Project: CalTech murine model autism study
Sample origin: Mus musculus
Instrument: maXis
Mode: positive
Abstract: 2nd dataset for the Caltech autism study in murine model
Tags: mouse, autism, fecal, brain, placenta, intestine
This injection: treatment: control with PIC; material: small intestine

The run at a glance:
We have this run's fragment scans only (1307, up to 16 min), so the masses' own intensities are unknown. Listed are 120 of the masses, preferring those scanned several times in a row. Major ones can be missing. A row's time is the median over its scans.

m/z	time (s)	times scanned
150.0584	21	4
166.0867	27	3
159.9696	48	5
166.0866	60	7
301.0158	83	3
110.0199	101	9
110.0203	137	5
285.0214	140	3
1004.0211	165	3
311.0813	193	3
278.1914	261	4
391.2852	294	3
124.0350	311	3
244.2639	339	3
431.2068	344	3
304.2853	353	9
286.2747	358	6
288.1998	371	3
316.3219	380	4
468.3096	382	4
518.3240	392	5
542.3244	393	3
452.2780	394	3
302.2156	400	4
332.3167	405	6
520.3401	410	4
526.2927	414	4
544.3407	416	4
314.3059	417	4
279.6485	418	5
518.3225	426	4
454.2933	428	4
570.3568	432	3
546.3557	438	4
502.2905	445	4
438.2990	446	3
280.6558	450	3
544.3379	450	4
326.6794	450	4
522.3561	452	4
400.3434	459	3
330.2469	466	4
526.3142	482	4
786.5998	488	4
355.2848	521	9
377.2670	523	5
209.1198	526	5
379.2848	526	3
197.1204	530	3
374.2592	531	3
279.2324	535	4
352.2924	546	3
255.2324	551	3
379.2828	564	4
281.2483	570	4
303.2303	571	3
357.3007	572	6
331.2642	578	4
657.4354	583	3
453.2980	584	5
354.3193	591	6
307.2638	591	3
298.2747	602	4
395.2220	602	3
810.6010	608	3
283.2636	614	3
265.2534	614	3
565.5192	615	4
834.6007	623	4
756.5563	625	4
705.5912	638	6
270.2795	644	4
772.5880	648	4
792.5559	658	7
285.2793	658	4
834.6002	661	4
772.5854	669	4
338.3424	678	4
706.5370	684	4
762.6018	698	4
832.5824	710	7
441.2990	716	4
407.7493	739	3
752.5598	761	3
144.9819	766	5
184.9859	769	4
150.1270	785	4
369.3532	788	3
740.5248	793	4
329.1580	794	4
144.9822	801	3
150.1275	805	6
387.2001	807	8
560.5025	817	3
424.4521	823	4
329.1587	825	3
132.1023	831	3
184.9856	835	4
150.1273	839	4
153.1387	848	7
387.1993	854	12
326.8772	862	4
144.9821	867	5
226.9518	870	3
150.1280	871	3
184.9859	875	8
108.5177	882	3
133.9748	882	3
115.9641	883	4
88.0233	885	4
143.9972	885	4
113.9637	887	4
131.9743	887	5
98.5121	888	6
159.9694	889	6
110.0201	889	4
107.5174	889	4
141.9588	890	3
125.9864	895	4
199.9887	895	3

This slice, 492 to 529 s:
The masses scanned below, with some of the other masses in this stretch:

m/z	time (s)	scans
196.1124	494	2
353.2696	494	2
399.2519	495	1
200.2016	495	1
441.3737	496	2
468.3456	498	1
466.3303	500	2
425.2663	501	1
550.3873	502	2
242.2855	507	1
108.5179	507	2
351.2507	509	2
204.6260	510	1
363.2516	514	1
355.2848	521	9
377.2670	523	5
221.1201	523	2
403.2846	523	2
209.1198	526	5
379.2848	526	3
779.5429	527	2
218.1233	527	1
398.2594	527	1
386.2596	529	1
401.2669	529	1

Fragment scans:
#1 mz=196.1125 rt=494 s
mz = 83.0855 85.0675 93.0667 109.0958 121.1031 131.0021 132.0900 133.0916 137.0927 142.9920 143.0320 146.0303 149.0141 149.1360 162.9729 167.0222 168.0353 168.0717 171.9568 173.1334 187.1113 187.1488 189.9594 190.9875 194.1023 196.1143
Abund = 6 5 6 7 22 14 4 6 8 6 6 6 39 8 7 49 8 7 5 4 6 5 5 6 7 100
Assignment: Unassigned.

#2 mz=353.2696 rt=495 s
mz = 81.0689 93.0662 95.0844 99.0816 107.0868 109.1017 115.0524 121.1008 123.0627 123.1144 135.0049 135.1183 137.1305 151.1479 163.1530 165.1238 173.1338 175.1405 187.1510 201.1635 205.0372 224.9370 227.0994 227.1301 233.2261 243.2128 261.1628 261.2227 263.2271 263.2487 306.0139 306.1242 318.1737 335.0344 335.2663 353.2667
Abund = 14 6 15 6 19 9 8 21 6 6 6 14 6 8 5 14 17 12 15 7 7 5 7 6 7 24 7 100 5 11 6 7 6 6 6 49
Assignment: A weak lead: MG 18:3, C21H36O4, [M+H]+.

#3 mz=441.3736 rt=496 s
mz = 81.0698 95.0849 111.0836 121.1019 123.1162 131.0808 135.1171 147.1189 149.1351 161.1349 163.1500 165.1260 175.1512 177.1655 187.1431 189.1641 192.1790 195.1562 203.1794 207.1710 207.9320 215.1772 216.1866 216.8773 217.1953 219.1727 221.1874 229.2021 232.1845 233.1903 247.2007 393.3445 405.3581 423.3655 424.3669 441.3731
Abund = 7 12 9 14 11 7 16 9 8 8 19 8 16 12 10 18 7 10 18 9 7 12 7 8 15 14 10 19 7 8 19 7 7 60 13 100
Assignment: Composition C30H49O2+; not identified further.

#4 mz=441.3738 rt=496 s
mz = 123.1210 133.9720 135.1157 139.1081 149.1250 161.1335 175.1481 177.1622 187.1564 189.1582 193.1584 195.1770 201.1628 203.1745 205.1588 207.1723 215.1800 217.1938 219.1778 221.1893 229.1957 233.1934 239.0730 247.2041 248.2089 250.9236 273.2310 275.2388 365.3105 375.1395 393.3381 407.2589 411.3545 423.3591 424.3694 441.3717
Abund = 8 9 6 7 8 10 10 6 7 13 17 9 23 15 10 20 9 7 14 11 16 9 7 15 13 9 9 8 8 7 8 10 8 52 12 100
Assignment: Composition C30H49O2+; not identified further.

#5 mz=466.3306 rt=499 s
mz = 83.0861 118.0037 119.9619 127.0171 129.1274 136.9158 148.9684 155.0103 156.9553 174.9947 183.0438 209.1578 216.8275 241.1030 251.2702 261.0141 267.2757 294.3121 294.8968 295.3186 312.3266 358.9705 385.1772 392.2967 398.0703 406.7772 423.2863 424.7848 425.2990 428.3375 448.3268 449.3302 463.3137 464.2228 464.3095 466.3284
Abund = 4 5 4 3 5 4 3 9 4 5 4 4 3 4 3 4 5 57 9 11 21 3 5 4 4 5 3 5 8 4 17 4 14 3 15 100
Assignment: Ion formula probably C23H49NO6P+.

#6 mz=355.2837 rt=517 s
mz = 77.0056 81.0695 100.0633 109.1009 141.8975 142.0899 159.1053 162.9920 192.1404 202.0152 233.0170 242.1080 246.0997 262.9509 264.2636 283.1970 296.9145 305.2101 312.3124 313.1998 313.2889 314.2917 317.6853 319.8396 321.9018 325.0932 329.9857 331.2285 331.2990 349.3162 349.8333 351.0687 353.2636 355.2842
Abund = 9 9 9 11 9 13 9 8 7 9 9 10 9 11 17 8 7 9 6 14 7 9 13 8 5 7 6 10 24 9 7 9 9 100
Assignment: Composition C21H39O4+; not identified further. This scan alone may not settle the call.

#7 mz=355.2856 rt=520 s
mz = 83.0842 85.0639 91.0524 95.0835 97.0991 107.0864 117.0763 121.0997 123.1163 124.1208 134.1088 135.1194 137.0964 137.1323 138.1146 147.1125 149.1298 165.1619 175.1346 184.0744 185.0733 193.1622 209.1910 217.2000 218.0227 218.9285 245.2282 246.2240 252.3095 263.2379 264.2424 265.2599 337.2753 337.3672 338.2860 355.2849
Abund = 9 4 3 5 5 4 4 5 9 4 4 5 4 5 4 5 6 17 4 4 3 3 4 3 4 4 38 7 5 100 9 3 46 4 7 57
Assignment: Likely the lipid MG 18:2 (C21H38O4, [M+H]+).
Peak formulas, by exact mass: 85.0639: C5H9O+; 123.1163: C9H15+; 137.0964: C9H13O+; 137.1323: C10H17+; 263.2379: C18H31O+; 337.2753: C21H37O3+; 355.2849: C21H39O4+ (precursor)

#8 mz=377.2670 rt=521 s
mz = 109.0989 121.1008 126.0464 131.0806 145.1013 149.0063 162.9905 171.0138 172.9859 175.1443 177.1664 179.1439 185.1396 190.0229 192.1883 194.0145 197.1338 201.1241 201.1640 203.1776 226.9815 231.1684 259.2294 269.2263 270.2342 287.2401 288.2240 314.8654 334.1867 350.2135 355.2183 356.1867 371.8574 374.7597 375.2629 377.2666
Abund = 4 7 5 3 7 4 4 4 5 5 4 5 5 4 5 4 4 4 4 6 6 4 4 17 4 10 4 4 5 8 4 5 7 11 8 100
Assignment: Appears at about the same time as scan 7, and the two masses fit one molecule, C21H38O4, as [M+H]+ there and [M+Na]+ here. The ion is then C21H38NaO4+.

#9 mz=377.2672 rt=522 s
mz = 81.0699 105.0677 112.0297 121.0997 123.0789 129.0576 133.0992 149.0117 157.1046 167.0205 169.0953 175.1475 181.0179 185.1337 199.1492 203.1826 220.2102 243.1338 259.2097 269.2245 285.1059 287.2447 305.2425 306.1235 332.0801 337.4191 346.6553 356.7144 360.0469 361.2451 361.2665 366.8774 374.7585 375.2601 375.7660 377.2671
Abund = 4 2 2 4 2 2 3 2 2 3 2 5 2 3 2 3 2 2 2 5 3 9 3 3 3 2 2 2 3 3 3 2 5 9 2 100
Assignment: Comes out with scan 7, and together they fit one molecule, C21H38O4, as [M+H]+ there and [M+Na]+ here. That would make the ion C21H38NaO4+.

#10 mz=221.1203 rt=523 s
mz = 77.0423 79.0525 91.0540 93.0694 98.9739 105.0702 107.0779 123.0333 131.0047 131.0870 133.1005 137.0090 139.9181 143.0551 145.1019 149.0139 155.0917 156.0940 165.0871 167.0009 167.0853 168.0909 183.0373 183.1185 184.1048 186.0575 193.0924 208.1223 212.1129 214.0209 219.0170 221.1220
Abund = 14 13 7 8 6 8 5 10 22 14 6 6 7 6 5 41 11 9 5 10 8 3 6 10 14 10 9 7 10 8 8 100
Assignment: No annotation.

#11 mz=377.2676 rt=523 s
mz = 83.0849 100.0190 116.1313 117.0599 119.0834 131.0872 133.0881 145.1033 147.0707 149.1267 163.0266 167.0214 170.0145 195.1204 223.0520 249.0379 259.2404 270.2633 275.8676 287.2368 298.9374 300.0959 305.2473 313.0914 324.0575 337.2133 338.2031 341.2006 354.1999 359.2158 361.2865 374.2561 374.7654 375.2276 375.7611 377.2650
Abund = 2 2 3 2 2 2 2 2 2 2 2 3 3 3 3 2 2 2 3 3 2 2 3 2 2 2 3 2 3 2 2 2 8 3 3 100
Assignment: Comes out with scan 7, and the two masses fit one molecule, C21H38O4, as [M+H]+ there and [M+Na]+ here. That would make the ion C21H38NaO4+.

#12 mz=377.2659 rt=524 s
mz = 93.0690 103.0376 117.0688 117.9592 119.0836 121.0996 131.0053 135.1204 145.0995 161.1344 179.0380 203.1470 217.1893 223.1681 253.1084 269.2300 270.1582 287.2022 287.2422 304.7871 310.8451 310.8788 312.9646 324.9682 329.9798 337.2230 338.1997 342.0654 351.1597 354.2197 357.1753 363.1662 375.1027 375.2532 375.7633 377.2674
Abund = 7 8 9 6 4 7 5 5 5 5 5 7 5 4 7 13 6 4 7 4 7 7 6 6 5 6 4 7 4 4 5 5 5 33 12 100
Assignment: Comes out with scan 7, and the two masses fit one molecule, C21H38O4, as [M+H]+ there and [M+Na]+ here. So this ion is probably C21H38NaO4+.

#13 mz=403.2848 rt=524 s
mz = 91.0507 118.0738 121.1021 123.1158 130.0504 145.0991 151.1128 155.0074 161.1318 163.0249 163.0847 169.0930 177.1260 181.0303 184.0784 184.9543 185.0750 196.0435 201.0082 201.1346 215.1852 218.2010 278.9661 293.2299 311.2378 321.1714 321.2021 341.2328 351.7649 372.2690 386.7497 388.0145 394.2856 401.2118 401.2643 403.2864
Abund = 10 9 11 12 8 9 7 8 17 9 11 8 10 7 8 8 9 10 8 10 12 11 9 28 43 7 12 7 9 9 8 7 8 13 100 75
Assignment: Composition C25H39O4+; not identified further. This scan alone may not settle the call.

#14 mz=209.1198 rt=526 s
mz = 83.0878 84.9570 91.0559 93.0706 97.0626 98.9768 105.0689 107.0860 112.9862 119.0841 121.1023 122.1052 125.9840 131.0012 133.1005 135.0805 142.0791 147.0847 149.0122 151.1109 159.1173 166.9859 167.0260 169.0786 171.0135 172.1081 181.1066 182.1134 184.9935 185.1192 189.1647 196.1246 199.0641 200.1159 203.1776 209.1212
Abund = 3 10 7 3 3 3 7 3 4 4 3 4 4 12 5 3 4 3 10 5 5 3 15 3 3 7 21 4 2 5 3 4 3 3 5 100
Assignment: By mass alone: 159.1173 C12H15+, 93.0706 C7H9+.

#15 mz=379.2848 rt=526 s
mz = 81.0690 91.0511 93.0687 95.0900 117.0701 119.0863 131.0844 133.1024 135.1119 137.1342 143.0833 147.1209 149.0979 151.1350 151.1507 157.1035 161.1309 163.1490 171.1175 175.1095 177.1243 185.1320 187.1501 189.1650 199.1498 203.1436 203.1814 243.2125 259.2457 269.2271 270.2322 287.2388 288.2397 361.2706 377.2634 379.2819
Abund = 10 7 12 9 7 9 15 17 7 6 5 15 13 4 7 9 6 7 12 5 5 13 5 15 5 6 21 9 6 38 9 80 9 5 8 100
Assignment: Composition C23H39O4+; not identified further. This scan alone may not settle the call.

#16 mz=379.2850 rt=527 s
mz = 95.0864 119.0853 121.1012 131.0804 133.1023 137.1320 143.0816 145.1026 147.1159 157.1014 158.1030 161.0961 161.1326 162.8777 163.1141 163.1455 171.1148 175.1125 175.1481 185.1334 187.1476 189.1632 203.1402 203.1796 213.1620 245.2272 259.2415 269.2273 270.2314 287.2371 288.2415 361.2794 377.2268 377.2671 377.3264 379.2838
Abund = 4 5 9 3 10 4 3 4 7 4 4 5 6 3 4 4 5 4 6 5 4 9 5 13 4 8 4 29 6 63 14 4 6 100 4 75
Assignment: Composition C23H39O4+; not identified further.

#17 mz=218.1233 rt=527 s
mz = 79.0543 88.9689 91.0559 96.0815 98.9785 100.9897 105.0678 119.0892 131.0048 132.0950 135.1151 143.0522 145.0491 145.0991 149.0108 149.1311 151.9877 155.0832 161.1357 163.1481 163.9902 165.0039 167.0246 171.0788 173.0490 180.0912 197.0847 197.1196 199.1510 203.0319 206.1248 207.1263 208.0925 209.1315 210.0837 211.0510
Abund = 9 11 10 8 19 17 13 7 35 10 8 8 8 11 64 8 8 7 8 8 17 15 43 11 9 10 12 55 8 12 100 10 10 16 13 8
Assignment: By mass alone: 96.0815 C6H10N+.

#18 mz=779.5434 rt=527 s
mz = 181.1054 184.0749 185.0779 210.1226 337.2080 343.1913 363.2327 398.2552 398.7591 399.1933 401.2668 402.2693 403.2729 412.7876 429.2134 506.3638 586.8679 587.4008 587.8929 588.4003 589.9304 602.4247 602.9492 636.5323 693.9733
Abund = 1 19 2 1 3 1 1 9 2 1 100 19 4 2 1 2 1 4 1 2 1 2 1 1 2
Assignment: A weak lead: MG 20:4, C23H38O4, [2M+Na]+. Another ion of the same compound would help confirm this.

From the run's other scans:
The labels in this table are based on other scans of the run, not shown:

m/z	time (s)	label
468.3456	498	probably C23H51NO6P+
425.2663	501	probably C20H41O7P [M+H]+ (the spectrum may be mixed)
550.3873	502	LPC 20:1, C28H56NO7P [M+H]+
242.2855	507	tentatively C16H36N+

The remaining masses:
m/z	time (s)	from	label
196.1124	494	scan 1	not assigned
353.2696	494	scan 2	tentatively MG 18:3, C21H36O4 [M+H]+
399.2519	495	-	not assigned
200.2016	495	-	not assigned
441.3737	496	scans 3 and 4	probably C30H49O2+
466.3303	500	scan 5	tentatively C23H49NO6P+
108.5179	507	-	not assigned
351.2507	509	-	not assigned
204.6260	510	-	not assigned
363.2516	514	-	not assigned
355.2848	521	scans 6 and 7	likely MG 18:2, C21H38O4 [M+H]+
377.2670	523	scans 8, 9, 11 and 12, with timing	probably [M+Na]+ of the molecule that gives 355.2848 (likely MG 18:2)
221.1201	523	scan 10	not assigned
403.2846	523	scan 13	probably C25H39O4+
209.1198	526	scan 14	not assigned
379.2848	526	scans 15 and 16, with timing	probably [M+H]+ of the molecule that gives 779.5429 (tentatively MG 20:4)
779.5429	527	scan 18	tentatively MG 20:4, C23H38O4 [2M+Na]+
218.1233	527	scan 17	not assigned
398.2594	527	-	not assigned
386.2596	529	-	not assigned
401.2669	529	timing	probably [M+Na]+ of the molecule that gives 779.5429 (tentatively MG 20:4)

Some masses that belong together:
- At 521 s, 2 masses probably come from one molecule, likely MG 18:2 (C21H38O4): 355.2848 [M+H]+ and 377.2670 [M+Na]+.
- At 527 s, 3 masses probably come from one molecule, tentatively MG 20:4 (C23H38O4): 779.5429 [2M+Na]+, 379.2848 [M+H]+ and 401.2669 [M+Na]+.